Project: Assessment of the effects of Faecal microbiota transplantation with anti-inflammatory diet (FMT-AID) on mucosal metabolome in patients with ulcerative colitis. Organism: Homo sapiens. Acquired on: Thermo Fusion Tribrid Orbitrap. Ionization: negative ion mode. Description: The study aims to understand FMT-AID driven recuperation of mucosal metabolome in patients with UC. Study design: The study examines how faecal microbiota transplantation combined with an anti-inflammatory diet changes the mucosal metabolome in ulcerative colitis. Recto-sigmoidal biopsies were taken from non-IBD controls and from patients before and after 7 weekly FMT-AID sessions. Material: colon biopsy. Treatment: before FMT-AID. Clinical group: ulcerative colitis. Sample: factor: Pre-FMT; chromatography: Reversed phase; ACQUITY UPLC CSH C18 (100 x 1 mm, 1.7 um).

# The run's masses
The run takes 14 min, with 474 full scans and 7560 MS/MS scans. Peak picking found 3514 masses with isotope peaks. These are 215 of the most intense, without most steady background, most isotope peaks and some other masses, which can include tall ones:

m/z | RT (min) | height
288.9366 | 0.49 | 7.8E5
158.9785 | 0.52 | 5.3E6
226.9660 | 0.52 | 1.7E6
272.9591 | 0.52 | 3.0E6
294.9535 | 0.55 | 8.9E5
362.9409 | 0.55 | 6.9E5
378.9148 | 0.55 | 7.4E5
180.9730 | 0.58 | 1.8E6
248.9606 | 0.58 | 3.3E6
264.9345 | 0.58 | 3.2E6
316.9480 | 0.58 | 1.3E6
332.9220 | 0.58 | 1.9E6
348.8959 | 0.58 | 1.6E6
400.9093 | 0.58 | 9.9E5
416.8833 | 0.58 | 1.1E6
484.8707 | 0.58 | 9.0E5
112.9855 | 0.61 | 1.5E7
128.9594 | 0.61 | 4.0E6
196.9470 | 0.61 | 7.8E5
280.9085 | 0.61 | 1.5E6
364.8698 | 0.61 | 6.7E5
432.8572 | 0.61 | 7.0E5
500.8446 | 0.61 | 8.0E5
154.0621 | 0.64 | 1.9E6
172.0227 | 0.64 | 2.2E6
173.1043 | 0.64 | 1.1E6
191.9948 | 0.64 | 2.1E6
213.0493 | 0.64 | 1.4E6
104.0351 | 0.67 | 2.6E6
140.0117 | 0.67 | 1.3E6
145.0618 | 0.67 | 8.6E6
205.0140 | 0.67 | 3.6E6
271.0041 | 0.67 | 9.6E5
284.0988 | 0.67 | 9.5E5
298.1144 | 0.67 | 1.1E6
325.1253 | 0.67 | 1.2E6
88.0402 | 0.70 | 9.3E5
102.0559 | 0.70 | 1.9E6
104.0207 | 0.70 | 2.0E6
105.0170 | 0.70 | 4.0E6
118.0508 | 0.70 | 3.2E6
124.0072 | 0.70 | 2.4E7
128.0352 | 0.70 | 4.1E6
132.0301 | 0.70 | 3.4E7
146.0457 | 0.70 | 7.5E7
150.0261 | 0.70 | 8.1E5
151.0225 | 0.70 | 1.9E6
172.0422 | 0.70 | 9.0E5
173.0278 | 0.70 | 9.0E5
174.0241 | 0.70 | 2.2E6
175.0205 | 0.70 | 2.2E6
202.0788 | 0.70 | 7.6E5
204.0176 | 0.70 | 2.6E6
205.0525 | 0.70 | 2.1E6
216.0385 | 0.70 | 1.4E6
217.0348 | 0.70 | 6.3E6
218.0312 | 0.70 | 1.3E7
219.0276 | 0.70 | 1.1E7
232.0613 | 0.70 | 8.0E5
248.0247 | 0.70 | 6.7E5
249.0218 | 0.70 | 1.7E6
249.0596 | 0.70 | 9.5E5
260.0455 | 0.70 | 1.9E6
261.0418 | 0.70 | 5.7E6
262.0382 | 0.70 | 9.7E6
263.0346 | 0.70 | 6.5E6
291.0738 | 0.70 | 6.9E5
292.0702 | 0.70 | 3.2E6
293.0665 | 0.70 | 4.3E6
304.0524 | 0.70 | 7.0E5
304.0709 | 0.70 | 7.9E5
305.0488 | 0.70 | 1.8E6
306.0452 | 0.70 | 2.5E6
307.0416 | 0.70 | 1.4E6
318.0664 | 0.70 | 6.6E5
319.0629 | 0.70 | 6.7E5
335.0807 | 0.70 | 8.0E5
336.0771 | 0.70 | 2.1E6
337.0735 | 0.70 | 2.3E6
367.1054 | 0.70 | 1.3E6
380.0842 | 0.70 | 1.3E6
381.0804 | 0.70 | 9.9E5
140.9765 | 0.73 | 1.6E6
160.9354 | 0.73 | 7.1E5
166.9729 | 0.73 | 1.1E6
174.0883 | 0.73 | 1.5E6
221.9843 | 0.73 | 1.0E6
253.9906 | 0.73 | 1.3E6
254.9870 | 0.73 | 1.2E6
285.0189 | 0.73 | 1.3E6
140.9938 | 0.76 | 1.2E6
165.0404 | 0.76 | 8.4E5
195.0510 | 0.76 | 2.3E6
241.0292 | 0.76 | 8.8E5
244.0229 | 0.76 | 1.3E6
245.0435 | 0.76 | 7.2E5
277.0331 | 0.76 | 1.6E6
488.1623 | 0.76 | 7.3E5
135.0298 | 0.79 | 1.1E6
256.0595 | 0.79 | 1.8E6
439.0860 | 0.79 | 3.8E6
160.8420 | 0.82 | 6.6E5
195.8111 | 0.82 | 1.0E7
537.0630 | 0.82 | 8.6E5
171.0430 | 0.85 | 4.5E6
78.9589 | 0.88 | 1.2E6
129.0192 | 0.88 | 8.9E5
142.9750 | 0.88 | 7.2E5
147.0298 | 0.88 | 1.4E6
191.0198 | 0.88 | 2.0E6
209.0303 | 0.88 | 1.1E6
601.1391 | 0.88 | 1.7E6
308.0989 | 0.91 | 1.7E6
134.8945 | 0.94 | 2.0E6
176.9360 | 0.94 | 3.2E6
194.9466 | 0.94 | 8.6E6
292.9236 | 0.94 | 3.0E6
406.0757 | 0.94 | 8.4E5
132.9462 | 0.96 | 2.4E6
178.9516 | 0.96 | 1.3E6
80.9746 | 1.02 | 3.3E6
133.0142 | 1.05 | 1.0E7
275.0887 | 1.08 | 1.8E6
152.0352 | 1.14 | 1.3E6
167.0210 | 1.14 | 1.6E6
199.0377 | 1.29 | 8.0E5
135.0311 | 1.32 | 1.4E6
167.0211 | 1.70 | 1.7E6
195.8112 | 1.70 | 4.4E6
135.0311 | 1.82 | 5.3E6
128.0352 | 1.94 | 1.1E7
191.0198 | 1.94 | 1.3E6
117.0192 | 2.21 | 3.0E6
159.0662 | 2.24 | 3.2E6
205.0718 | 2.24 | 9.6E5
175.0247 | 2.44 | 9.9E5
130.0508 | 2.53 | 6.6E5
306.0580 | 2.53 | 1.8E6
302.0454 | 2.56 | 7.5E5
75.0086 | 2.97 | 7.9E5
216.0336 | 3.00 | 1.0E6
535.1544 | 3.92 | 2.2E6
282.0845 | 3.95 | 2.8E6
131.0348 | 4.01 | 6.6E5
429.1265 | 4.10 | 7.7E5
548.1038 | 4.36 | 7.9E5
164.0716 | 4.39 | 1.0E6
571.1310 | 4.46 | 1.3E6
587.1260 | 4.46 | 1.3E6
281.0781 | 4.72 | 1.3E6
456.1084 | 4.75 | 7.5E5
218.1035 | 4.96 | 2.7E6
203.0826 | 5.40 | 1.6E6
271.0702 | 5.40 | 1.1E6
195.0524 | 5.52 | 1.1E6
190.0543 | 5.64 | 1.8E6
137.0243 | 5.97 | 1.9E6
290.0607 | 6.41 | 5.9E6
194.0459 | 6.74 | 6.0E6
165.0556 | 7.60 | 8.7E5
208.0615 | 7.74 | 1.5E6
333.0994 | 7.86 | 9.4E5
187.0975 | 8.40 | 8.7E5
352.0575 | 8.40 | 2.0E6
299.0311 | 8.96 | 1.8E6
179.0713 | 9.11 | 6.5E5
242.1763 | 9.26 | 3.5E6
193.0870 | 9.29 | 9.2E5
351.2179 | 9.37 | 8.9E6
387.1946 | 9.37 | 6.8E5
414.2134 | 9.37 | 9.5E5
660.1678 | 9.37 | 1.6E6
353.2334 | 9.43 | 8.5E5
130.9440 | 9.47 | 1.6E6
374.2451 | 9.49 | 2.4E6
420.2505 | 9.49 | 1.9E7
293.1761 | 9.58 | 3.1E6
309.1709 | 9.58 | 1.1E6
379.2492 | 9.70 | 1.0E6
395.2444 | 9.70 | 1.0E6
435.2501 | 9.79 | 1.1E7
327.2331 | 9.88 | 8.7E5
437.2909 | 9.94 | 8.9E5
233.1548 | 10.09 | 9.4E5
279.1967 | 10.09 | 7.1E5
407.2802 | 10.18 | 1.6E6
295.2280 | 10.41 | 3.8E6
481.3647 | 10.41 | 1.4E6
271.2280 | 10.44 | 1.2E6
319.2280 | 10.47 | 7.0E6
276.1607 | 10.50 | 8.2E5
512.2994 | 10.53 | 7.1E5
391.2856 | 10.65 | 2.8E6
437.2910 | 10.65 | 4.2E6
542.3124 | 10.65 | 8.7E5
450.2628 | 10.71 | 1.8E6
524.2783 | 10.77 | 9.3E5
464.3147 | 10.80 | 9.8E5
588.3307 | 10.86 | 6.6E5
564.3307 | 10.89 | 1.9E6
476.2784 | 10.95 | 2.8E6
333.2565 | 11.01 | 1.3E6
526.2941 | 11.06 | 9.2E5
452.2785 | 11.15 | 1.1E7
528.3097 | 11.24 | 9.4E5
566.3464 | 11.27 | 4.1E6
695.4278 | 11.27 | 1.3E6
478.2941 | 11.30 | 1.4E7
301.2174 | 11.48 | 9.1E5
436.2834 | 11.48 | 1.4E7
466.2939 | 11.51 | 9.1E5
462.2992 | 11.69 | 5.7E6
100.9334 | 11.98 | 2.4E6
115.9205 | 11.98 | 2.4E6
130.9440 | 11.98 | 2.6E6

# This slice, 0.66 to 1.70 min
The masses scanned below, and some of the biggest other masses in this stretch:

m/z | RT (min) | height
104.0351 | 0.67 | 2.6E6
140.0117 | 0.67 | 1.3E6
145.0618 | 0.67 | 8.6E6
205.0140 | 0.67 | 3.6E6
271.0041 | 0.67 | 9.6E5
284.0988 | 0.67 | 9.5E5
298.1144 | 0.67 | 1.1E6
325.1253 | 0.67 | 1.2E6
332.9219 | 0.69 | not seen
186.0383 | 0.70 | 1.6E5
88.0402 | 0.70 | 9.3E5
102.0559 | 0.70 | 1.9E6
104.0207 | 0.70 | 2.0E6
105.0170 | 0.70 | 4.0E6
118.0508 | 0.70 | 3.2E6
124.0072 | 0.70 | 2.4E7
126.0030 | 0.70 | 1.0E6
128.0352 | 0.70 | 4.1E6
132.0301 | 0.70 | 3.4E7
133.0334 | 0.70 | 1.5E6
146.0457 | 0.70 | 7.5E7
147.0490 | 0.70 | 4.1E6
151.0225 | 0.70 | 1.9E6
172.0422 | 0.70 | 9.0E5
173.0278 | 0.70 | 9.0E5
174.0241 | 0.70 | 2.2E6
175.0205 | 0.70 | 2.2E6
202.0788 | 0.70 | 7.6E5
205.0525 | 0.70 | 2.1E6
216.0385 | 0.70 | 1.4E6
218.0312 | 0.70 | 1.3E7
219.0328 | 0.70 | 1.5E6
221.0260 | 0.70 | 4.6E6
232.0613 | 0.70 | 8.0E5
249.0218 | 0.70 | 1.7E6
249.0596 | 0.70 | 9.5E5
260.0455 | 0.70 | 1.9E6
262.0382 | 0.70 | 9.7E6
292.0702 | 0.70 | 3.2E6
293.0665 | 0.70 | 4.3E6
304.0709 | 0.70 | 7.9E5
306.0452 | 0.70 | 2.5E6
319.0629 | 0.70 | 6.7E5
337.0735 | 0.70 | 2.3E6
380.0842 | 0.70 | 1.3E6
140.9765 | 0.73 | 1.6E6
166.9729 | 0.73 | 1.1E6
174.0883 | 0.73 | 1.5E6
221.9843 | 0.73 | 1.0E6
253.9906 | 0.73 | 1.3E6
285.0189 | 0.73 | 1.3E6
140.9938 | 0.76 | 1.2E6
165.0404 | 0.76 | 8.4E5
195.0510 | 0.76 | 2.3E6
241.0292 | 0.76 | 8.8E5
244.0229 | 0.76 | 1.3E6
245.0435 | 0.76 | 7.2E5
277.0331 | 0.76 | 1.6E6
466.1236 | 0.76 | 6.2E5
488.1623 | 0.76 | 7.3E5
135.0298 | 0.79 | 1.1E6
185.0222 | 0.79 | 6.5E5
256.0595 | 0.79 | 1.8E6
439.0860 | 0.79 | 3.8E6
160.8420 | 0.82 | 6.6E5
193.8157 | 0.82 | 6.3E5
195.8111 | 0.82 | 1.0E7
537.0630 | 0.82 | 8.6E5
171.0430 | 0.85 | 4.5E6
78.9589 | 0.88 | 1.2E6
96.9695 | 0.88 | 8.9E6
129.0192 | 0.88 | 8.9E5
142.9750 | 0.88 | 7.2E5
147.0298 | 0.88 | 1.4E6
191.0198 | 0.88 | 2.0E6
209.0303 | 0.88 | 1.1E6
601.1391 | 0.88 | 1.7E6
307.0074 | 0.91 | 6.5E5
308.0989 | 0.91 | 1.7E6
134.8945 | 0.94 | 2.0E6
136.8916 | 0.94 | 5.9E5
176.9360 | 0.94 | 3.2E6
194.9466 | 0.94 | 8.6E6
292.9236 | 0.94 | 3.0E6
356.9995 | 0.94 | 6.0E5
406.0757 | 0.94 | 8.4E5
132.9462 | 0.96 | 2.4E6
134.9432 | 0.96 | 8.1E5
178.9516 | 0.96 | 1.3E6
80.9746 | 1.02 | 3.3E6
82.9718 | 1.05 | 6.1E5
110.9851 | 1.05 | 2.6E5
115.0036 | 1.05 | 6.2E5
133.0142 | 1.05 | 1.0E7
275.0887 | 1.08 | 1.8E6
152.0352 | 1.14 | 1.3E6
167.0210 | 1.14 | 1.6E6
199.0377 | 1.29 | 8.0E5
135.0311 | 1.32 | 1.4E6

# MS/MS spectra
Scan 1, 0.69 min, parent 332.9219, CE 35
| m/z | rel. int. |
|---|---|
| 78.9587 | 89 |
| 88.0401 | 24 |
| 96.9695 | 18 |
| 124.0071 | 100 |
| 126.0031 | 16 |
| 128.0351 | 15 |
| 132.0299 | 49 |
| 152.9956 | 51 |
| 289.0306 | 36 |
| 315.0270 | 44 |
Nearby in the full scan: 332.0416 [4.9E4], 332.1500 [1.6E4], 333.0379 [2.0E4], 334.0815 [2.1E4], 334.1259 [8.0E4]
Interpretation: Unknown.

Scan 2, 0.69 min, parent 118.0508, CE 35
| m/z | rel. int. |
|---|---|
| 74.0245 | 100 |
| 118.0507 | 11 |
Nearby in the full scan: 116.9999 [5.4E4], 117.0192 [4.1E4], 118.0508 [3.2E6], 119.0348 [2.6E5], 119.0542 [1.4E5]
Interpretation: [M-H]- of C4H9NO3, probably threonine, CC(O)C(N)C(=O)O.
Peak assignments:
- 74.0245 = C2H4NO2- glycinate
- 118.0507 = C4H8NO3- precursor
Ranked candidates for C4H9NO3 [M-H]-:
- 89% threonine, CC(O)C(N)C(=O)O
- 11% not listed

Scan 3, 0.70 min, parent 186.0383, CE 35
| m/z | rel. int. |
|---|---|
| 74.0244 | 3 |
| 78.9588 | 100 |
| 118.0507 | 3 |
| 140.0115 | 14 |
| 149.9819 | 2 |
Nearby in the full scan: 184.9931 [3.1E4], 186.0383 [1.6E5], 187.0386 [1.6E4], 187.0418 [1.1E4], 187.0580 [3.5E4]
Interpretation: Tentative composition C5H9NNaO5-. This ion alone may not settle the call. Much of the strong signal is not assigned to this ion.

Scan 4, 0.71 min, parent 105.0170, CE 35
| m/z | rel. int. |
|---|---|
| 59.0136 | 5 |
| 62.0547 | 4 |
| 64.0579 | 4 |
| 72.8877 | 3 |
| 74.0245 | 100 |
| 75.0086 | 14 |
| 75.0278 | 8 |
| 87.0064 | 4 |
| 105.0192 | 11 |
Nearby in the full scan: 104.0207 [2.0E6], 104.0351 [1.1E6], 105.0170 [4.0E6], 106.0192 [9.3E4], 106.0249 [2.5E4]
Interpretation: Tentative composition C3H5O4-. Much of the strong signal is not assigned to this ion.

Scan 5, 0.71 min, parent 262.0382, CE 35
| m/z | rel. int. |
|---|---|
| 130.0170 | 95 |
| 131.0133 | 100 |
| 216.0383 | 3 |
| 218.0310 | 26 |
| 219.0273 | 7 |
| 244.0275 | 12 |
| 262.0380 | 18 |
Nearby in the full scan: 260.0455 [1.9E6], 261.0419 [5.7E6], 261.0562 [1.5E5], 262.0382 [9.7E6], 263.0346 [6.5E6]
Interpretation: Reads as metal adduct ion.

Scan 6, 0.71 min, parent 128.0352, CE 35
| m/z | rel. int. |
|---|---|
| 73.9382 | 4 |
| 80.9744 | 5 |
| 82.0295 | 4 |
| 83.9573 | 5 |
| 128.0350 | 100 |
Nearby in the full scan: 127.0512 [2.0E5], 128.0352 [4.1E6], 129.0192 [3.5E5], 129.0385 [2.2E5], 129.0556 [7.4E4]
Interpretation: Tentative composition C5H6NO3-. May be an in-source fragment.

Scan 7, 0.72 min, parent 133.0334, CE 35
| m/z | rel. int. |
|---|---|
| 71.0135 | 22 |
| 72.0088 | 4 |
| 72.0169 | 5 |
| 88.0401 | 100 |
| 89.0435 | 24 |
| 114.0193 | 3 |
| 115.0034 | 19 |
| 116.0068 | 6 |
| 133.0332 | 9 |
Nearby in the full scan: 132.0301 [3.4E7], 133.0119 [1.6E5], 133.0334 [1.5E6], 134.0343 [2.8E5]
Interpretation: [M-H]- of C4H7NO4; probably Aspartic acid, NC(CC(=O)O)C(=O)O or a near isomer. What was isolated is the M+1 isotope of that ion.

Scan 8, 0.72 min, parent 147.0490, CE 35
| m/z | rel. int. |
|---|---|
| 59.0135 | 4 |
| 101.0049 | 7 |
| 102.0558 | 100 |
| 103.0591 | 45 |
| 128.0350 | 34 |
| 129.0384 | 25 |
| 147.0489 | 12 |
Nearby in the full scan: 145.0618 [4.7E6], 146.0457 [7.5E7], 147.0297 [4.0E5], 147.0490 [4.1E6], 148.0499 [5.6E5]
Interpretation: [M-H]- of C5H9NO4, probably glutamic acid, NC(CCC(=O)O)C(=O)O. What was isolated is the M+1 isotope of that ion.

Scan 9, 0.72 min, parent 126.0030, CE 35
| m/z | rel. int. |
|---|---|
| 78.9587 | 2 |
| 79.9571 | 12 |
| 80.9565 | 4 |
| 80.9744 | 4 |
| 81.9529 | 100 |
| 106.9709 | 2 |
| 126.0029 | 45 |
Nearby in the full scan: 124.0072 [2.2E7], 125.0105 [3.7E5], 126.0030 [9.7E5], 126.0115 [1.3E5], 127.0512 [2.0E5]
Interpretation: Reads as inorganic or metal-containing ion.

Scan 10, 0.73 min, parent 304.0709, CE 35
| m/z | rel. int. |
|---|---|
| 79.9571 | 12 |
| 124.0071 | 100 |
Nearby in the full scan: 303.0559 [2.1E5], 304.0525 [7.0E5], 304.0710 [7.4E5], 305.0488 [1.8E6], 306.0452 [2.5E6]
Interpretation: Tentative composition C8H18NO9S-. This ion alone may not settle the call. The spectrum may be mixed.
Peak assignments:
- 124.0071 = C2H6NO3S- loss of C6H12O6

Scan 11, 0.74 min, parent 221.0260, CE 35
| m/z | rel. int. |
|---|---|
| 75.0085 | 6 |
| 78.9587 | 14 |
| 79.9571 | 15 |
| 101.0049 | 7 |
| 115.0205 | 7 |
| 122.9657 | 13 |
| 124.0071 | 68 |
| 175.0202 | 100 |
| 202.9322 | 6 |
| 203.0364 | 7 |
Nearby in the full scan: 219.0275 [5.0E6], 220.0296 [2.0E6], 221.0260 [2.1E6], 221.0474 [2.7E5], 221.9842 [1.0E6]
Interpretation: Precursor loses CH2O2 to 175.0202.

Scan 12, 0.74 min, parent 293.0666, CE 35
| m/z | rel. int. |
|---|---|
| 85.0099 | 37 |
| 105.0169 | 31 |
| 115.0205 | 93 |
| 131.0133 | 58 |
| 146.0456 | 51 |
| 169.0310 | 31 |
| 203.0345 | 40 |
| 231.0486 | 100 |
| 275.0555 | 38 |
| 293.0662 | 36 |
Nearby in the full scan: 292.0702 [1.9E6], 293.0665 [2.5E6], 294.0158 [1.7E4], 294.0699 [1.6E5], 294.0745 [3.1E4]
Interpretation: Precursor loses H2O to 275.0555, C6H10O5 to 131.0133.

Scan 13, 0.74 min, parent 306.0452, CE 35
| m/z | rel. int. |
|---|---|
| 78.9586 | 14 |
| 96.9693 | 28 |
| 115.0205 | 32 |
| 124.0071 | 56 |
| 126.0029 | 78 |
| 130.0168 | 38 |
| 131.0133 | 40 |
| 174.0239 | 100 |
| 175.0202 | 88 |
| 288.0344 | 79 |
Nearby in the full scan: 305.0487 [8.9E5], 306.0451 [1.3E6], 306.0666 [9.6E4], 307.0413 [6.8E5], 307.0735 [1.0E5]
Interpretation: Precursor loses H2O to 288.0344.

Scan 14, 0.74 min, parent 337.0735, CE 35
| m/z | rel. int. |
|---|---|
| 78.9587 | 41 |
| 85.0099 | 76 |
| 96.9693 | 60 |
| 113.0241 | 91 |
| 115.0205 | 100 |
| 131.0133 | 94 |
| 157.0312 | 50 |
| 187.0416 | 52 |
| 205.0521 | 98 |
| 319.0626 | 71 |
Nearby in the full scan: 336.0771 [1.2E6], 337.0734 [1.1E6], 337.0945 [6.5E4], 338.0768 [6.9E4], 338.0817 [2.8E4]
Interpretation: Precursor loses H2O to 319.0626.

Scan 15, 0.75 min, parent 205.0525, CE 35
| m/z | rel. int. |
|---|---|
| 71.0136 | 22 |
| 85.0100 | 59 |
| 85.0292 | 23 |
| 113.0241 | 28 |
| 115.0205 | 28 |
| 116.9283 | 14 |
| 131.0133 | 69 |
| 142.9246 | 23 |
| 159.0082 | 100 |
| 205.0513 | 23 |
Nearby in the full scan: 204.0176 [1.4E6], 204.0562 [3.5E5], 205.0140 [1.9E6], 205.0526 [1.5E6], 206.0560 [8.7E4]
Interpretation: Tentative composition C11H9O4-. The spectrum may be mixed.
Peak assignments:
- 71.0136 = C3H3O2- loss of C8H6O2
- 85.0292 = C4H5O2- loss of C7H4O2
- 113.0241 = C5H5O3- loss of C6H4O
- 205.0513 = C11H9O4- precursor

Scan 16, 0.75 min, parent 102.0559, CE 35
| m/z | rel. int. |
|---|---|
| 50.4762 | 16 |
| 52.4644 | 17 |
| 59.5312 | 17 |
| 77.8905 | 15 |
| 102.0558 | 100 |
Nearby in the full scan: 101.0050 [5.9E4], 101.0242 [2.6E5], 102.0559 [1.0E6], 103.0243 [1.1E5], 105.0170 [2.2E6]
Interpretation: Composition C4H8NO2-; not identified further. May be an in-source fragment.

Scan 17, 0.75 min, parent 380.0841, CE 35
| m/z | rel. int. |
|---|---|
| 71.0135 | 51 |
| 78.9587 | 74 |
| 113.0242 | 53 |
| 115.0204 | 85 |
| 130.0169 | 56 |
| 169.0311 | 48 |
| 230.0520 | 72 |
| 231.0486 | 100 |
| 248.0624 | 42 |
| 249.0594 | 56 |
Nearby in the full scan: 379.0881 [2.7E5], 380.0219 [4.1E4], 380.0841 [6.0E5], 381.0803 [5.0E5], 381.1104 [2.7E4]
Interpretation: Ranked ion formulas (unconfirmed): C16H19N3O4PS- 0.24.

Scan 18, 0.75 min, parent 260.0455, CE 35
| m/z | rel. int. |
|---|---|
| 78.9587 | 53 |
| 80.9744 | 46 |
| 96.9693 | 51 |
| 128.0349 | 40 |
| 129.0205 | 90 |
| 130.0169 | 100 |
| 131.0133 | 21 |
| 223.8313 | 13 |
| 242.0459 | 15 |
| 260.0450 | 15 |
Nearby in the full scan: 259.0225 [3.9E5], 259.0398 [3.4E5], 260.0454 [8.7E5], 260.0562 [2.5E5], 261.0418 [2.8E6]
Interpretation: Unknown.

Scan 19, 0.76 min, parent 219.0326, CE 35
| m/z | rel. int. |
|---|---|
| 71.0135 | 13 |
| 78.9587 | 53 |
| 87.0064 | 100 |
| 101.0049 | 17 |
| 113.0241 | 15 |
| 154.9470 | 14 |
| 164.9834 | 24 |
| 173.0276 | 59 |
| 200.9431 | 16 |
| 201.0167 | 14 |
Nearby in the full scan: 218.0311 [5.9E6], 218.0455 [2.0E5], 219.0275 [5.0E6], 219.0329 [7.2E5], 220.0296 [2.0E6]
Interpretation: Precursor loses CH2O2 to 173.0276. The spectrum may be mixed.

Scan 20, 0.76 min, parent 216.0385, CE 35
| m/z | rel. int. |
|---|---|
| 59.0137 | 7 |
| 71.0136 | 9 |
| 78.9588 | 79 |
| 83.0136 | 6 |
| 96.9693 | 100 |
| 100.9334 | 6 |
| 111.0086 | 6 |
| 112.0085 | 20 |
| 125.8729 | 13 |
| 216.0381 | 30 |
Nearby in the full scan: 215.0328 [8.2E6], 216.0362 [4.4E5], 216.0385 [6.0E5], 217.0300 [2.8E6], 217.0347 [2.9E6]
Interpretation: No annotation.

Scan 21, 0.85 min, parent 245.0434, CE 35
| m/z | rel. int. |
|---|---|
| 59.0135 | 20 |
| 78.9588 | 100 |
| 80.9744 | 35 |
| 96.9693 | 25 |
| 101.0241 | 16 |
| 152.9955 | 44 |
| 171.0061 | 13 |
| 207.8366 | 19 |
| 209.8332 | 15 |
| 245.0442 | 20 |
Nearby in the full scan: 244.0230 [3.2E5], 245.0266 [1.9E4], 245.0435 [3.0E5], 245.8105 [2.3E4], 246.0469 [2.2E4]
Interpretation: Tentative composition C6H14O8P-.
Peak assignments:
- 59.0135 = C2H3O2- loss of C4H11O6P
- 78.9588 = O3P- loss of C6H14O5
- 80.9744 = H2O3P- loss of C6H12O5
- 96.9693 = H2O4P- loss of C6H12O4
- 101.0241 = C4H5O3-
- 152.9955 = C3H6O5P- loss of C3H8O3
- 171.0061 = C3H8O6P- loss of C3H6O2
- 245.0442 = C6H14O8P- precursor

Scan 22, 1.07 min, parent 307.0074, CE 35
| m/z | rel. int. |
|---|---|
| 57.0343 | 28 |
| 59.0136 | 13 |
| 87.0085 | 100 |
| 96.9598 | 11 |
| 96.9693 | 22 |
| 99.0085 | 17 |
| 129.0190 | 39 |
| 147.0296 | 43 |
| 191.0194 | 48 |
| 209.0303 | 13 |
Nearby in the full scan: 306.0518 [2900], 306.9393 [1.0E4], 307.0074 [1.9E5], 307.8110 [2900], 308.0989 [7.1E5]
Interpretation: Composition C6H12O12P-; not identified further. This ion alone may not settle the call.
Peak assignments:
- 57.0343 = C3H5O-
- 59.0136 = C2H3O2-
- 87.0085 = C3H3O3-
- 96.9693 = H2O4P-
- 99.0085 = C4H3O3-
- 129.0190 = C5H5O4-
- 147.0296 = C5H7O5- loss of CH5O7P
- 209.0303 = C6H9O8- loss of H3PO4

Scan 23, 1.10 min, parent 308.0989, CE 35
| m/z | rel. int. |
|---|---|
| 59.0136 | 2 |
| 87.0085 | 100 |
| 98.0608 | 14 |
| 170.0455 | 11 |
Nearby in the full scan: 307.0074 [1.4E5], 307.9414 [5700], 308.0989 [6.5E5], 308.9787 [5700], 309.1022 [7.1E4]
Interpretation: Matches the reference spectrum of N-acetylneuraminate. Formula C11H19NO9, ion [M-H]-, structure CC(=O)NC1C(O)CC(O)(C(=O)O)OC1C(O)C(O)CO. The spectrum does not separate it from Aceneuramic acid (CC(=O)NC(C(O)CC(=O)C(=O)O)C(O)C(O)C(O)CO).
Peak assignments:
- 59.0136 = C2H3O2-
- 87.0085 = C3H3O3-
- 98.0608 = C5H8NO-
- 170.0455 = C7H8NO4- loss of C4H10O5

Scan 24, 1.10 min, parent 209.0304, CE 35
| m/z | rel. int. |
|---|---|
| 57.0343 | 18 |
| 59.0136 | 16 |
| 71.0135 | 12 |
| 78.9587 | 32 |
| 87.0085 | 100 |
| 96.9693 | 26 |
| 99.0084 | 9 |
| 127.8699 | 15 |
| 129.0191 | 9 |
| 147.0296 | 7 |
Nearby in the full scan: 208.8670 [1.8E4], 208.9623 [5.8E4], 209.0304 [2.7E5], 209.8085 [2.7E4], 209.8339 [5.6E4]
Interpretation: Appears at about the same time as scan 22, which has this ion among its fragments, so it may be a piece broken off in the ion source. From this scan alone: Ion C6H9O8-, likely [M-H]- of C6H10O8; structure open.
Peak assignments:
- 57.0343 = C3H5O- loss of C3H4O7
- 59.0136 = C2H3O2- loss of C4H6O6
- 71.0135 = C3H3O2- loss of C3H6O6
- 87.0085 = C3H3O3- loss of C3H6O5
- 99.0084 = C4H3O3- loss of C2H6O5
- 129.0191 = C5H5O4- loss of CH4O4
- 147.0296 = C5H7O5- loss of CH2O3
Ranked candidates for C6H10O8 [M-H]-:
- 8% 2-hydroxy-2-(1,2,3-trihydroxypropyl)propanedioic acid, O=C(O)C(O)(C(=O)O)C(O)C(O)CO
- 5% O=C(O)C(=O)C(O)C(O)C(O)C(O)O (in silico)
- 87% not listed

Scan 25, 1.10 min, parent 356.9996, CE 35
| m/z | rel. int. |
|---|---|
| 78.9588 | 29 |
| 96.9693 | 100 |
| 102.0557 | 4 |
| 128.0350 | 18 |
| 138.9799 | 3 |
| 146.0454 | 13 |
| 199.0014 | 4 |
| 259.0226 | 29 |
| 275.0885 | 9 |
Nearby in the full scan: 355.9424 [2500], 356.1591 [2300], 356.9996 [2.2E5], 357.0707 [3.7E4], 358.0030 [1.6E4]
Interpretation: Composition C6H15O13P2-; not identified further.
Peak assignments:
- 78.9588 = O3P-
- 96.9693 = H2O4P-
- 259.0226 = C6H12O9P- loss of H3PO4

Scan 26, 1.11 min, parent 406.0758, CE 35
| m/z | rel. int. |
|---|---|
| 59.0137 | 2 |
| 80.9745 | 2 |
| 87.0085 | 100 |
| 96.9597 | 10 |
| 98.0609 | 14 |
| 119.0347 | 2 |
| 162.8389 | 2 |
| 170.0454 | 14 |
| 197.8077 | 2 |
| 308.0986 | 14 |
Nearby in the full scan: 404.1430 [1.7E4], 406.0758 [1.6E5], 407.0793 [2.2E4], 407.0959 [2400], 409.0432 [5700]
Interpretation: C11H21NO13P- fits the precursor's mass; [M-H]- of C11H22NO13P. Structure not assigned.
Peak assignments:
- 87.0085 = C3H3O3-
- 98.0609 = C5H8NO-
- 170.0454 = C7H8NO4-
- 308.0986 = C11H18NO9- loss of H3PO4

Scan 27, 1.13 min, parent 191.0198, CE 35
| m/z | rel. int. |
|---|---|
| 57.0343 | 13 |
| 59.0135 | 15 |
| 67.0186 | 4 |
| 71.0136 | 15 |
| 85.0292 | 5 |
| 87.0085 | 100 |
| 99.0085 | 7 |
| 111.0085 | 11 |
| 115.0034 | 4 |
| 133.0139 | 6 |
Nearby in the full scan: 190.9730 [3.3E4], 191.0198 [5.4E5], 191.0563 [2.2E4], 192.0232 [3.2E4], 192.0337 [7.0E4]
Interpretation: Comes out with scan 24, and together they fit one molecule, C6H10O8, as [M-H]- there and [M-H-H2O]- here. So this ion is probably C6H7O7-.
Peak assignments:
- 57.0343 = C3H5O- loss of C3H2O6
- 59.0135 = C2H3O2- loss of C4H4O5
- 67.0186 = C4H3O- loss of C2H4O6
- 71.0136 = C3H3O2- loss of C3H4O5
- 85.0292 = C4H5O2- loss of C2H2O5
- 87.0085 = C3H3O3- loss of C3H4O4
- 99.0085 = C4H3O3- loss of C2H4O4
- 111.0085 = C5H3O3- loss of CH4O4
- 133.0139 = C4H5O5- loss of C2H2O2

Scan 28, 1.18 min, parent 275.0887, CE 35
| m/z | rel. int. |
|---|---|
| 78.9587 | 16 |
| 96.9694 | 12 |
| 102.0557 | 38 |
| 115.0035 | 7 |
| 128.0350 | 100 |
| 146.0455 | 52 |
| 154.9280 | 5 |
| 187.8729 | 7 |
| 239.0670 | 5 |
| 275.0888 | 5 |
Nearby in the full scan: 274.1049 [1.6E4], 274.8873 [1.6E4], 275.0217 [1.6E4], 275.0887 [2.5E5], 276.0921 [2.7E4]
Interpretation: Composition C10H15N2O7-; not identified further.
Peak assignments:
- 102.0557 = C4H8NO2- loss of C6H7NO5
- 115.0035 = C4H3O4- loss of C6H12N2O3
- 128.0350 = C5H6NO3- loss of C5H9NO4
- 146.0455 = C5H8NO4- loss of C5H7NO3
- 239.0670 = C10H11N2O5- loss of 2 H2O
- 275.0888 = C10H15N2O7- precursor

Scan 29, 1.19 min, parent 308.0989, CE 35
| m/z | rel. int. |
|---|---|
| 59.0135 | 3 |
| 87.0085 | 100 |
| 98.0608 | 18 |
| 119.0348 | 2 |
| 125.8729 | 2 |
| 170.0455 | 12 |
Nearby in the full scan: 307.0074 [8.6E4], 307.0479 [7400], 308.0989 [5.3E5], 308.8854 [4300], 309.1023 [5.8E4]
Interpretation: Neutral formula C11H19NO9 ([M-H]-); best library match N-acetylneuraminate, SMILES CC(=O)NC1C(O)CC(O)(C(=O)O)OC1C(O)C(O)CO. Ambiguous: Aceneuramic acid (CC(=O)NC(C(O)CC(=O)C(=O)O)C(O)C(O)C(O)CO) fits too.
Peak assignments:
- 59.0135 = C2H3O2-
- 87.0085 = C3H3O3-
- 98.0608 = C5H8NO-
- 119.0348 = C4H7O4- loss of C7H11NO5
- 170.0455 = C7H8NO4- loss of C4H10O5

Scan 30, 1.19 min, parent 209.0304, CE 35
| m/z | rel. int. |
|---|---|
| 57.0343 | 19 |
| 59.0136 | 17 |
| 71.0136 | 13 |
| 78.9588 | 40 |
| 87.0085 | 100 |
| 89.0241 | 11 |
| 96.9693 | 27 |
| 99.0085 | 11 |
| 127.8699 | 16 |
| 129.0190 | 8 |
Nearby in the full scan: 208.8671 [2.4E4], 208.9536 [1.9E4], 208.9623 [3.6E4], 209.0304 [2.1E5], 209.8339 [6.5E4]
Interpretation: Comes out with scan 22, whose fragments include this mass, so it may be a piece formed before the scan. From this scan alone: Ion C6H9O8-, likely [M-H]- of C6H10O8; structure open.
Peak assignments:
- 57.0343 = C3H5O- loss of C3H4O7
- 59.0136 = C2H3O2- loss of C4H6O6
- 71.0136 = C3H3O2- loss of C3H6O6
- 87.0085 = C3H3O3- loss of C3H6O5
- 89.0241 = C3H5O3- loss of C3H4O5
- 99.0085 = C4H3O3- loss of C2H6O5
- 129.0190 = C5H5O4- loss of CH4O4
Ranked candidates for C6H10O8 [M-H]-:
- 8% 2-hydroxy-2-(1,2,3-trihydroxypropyl)propanedioic acid, O=C(O)C(O)(C(=O)O)C(O)C(O)CO
- 5% O=C(O)C(=O)C(O)C(O)C(O)C(O)O (in silico)
- 87% not listed

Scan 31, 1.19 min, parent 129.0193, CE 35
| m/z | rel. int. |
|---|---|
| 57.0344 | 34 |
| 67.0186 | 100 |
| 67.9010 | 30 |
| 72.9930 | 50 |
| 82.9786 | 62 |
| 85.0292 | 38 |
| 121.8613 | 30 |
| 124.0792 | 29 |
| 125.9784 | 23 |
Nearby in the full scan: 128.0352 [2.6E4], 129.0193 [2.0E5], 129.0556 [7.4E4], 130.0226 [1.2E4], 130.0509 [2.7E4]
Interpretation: Elutes with scan 22, which has this ion among its fragments, so it may be a piece broken off in the ion source. Going by this scan only: Composition C5H5O4-; not identified further.
Peak assignments:
- 57.0344 = C3H5O- loss of C2O3
- 67.0186 = C4H3O- loss of CH2O3
- 72.9930 = C2HO3- loss of C3H4O
- 85.0292 = C4H5O2- loss of CO2

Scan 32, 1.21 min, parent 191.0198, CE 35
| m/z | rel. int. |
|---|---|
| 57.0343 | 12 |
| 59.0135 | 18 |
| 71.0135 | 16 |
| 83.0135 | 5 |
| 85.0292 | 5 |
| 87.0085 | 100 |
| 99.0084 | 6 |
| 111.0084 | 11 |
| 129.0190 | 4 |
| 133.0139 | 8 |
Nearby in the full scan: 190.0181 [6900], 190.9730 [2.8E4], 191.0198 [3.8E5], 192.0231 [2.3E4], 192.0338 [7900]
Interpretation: Elutes with scan 24, and the two masses fit one molecule, C6H10O8, as [M-H]- there and [M-H-H2O]- here. That would make the ion C6H7O7-.
Peak assignments:
- 57.0343 = C3H5O- loss of C3H2O6
- 59.0135 = C2H3O2- loss of C4H4O5
- 71.0135 = C3H3O2- loss of C3H4O5
- 83.0135 = C4H3O2- loss of C2H4O5
- 85.0292 = C4H5O2- loss of C2H2O5
- 87.0085 = C3H3O3- loss of C3H4O4
- 99.0084 = C4H3O3- loss of C2H4O4
- 111.0084 = C5H3O3- loss of CH4O4
- 129.0190 = C5H5O4- loss of CH2O3
- 133.0139 = C4H5O5- loss of C2H2O2
Ranked candidates for C6H8O7 [M-H]-:
- 38% O=C(O)C(=O)C(=O)C(O)C(O)CO
- 62% not listed

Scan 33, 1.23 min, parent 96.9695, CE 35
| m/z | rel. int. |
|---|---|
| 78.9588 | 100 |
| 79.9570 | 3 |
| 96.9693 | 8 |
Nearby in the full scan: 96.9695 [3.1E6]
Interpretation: Composition H2O4P-; not identified further. May be an in-source fragment.
Peak assignments:
- 78.9588 = O3P- loss of H2O
- 96.9693 = H2O4P- precursor

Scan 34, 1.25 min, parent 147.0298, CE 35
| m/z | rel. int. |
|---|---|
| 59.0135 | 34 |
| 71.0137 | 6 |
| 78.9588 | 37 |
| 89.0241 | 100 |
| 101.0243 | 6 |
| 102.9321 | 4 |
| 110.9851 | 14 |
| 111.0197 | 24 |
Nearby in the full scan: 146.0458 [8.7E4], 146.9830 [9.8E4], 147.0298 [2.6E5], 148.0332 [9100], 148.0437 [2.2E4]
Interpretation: Composition C5H7O5-; not identified further.
Peak assignments:
- 59.0135 = C2H3O2- loss of C3H4O3
- 71.0137 = C3H3O2- loss of C2H4O3
- 89.0241 = C3H5O3- loss of C2H2O2
- 101.0243 = C4H5O3- loss of CH2O2

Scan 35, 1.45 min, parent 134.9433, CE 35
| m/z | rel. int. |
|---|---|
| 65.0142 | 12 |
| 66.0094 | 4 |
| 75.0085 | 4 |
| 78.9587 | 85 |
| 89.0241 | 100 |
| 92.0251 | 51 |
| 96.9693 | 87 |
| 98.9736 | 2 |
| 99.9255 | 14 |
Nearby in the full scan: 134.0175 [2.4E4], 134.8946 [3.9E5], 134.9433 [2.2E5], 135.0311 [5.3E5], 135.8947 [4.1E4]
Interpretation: Reads as inorganic or metal-containing ion. This scan alone may not settle the call. The spectrum may be mixed.

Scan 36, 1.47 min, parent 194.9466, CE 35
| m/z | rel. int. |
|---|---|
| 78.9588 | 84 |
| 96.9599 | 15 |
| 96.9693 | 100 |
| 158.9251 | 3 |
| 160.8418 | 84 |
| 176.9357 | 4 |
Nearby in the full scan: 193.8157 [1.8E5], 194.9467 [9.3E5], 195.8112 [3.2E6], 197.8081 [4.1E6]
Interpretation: Reads as inorganic or metal-containing ion.

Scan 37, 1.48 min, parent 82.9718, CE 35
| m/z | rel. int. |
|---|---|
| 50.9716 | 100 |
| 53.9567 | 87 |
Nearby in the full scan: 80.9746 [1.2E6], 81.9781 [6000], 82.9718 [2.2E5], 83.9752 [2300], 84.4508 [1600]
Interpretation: Reads as inorganic or metal-containing ion. This scan alone may not settle the call.

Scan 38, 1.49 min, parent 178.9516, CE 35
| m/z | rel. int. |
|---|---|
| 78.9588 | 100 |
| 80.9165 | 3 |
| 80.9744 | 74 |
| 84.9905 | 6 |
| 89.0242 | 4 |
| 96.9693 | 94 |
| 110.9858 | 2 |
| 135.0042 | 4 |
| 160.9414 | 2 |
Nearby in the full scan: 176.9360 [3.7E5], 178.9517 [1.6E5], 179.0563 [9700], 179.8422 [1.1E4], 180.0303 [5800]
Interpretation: Reads as inorganic or metal-containing ion.

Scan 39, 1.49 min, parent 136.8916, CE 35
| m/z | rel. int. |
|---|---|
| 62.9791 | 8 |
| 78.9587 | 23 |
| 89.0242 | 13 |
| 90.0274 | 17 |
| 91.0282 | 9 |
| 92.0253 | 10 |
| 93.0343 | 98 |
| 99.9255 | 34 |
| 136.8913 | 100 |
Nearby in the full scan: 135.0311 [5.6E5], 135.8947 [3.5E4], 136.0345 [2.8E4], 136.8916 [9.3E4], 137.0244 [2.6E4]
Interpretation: Reads as inorganic or metal-containing ion. This scan alone may not settle the call.

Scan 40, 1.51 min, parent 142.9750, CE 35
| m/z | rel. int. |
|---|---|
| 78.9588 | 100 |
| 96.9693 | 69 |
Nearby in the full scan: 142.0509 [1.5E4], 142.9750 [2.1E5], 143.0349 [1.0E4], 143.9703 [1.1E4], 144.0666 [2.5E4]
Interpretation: Tentative composition CH4O6P-.
Peak assignments:
- 78.9588 = O3P- loss of CH2O2 + H2O
- 96.9693 = H2O4P- loss of CH2O2

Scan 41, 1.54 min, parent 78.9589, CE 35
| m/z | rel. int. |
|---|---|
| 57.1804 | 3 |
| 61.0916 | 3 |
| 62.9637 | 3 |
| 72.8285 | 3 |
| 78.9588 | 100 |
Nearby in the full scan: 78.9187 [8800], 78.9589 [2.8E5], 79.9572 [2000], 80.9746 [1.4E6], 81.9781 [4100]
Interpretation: This mass peaks at the same time as that of scan 25, whose fragments include this mass, so it may be a piece formed before the scan. Without that clue: Composition O3P-; not identified further. May be an in-source fragment.

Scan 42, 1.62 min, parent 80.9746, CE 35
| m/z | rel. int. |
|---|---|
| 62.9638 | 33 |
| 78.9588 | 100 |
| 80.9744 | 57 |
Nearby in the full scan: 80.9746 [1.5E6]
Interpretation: Composition H2O3P-; not identified further. May be an in-source fragment.

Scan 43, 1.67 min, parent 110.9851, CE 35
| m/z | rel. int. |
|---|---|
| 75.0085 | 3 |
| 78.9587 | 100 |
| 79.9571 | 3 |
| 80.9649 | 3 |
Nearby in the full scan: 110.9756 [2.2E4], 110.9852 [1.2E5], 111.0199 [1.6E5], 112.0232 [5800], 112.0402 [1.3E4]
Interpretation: [M-H]- of CH5O4P, probably Methyl dihydrogen phosphate, COP(=O)(O)O. The spectrum may be mixed.
Peak assignments:
- 78.9587 = O3P- metaphosphate
Ranked candidates for CH5O4P [M-H]-:
- 81% Methyl dihydrogen phosphate, COP(=O)(O)O
- 19% not listed

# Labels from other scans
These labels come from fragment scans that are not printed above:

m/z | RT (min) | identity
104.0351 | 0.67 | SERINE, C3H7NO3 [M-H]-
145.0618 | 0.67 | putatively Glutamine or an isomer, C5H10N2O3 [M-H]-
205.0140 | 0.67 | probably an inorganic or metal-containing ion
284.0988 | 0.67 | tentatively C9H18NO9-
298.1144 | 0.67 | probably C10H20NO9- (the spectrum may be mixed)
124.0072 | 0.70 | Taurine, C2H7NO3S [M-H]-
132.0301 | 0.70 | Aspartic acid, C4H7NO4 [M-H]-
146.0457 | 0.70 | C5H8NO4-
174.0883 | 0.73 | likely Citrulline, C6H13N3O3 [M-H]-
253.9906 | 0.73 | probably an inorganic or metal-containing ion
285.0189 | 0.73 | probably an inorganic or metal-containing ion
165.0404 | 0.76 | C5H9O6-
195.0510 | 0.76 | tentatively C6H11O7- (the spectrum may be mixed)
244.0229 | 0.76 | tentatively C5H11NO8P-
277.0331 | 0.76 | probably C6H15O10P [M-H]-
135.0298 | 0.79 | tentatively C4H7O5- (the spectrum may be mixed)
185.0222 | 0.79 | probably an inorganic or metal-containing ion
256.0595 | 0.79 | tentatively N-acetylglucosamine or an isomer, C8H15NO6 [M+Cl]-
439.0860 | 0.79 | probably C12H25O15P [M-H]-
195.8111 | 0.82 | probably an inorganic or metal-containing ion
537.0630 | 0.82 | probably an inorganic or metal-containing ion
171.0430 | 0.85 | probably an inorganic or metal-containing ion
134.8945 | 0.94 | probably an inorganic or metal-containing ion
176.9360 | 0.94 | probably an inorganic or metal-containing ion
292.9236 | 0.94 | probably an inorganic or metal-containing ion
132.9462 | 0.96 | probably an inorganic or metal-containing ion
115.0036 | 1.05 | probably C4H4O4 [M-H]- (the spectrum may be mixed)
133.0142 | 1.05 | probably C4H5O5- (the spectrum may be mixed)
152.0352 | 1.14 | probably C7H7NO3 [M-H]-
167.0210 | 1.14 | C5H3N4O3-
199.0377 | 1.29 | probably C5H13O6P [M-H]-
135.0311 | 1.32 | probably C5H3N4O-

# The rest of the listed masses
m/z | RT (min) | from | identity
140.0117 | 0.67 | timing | probably [M+Cl]- of the molecule that gives 104.0351 (SERINE)
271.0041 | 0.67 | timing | probably [2M+Na-2H]- of the molecule that gives 124.0072 (Taurine)
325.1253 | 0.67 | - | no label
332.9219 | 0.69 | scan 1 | no label
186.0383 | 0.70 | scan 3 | tentatively C5H9NNaO5- (the spectrum may be mixed)
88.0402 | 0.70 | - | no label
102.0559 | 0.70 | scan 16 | probably C4H8NO2-
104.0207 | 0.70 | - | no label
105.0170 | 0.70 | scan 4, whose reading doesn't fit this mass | no label
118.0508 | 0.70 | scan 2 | likely threonine, C4H9NO3 [M-H]-
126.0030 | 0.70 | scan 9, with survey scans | probably an isotope peak of 124.0072
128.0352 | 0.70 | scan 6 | tentatively C5H6NO3-
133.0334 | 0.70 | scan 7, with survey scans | probably an isotope peak of 132.0301
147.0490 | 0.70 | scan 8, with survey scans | probably an isotope peak of 146.0457
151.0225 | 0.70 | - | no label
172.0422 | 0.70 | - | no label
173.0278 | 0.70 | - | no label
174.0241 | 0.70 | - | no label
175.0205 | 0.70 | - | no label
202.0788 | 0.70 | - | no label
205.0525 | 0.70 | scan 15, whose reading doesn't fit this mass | no label
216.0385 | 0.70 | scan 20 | no label
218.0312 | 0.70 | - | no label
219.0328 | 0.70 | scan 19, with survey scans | probably an isotope peak of 217.0348
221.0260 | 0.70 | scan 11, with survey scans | probably an isotope peak of 219.0276
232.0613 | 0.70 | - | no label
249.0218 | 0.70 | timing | probably [2M-H]- of the molecule that gives 124.0072 (Taurine)
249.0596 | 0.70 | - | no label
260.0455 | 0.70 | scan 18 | no label
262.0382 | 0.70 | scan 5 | probably a metal adduct ion
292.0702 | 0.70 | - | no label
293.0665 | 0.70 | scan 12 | no label
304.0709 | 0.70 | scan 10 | tentatively C8H18NO9S- (the spectrum may be mixed)
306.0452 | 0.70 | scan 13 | no label
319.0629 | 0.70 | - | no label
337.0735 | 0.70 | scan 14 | no label
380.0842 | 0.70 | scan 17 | no label
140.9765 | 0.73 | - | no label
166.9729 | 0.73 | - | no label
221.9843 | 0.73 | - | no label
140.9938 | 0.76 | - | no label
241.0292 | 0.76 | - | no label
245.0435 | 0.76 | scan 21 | tentatively C6H14O8P-
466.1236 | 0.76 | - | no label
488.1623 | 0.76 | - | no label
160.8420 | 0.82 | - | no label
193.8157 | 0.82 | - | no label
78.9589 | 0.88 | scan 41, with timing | O3P-, probably an in-source fragment of the molecule that gives 96.9695 (H2O4P-)
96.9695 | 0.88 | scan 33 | probably H2O4P-
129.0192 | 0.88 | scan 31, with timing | C5H5O4-, probably an in-source fragment of the molecule that gives 307.0074 (C6H12O12P-)
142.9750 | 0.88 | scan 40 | tentatively CH4O6P-
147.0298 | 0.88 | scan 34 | C5H7O5-
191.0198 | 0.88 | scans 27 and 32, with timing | probably [M-H-H2O]- of the molecule that gives 209.0303 (C6H10O8)
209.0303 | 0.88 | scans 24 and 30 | probably C6H10O8 [M-H]-
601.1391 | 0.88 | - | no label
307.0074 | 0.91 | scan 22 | probably C6H12O12P-
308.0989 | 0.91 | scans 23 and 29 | putatively N-acetylneuraminate or an isomer, C11H19NO9 [M-H]-
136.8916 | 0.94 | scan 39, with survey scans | probably an isotope peak of 134.8945
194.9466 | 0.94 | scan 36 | probably an inorganic or metal-containing ion
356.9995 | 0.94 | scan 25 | C6H15O13P2-
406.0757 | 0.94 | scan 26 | probably C11H22NO13P [M-H]-
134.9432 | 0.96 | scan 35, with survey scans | probably an isotope peak of 132.9462
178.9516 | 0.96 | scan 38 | probably an inorganic or metal-containing ion
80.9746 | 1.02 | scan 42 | probably H2O3P-
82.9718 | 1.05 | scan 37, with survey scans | probably an isotope peak of 80.9746
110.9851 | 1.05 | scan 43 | likely Methyl dihydrogen phosphate, CH5O4P [M-H]- (the spectrum may be mixed)
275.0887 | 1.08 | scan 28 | C10H15N2O7-

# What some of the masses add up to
- At 0.67 min, 2 masses probably come from one molecule, SERINE (C3H7NO3): 104.0351 [M-H]- and 140.0117 [M+Cl]-.
- At 0.70 min, 3 masses probably come from one molecule, Taurine (C2H7NO3S): 124.0072 [M-H]-, 249.0218 [2M-H]- and 271.0041 [2M+Na-2H]-.
- At 0.88 min, 2 masses probably come from one molecule, C6H10O8: 209.0303 [M-H]- and 191.0198 [M-H-H2O]-.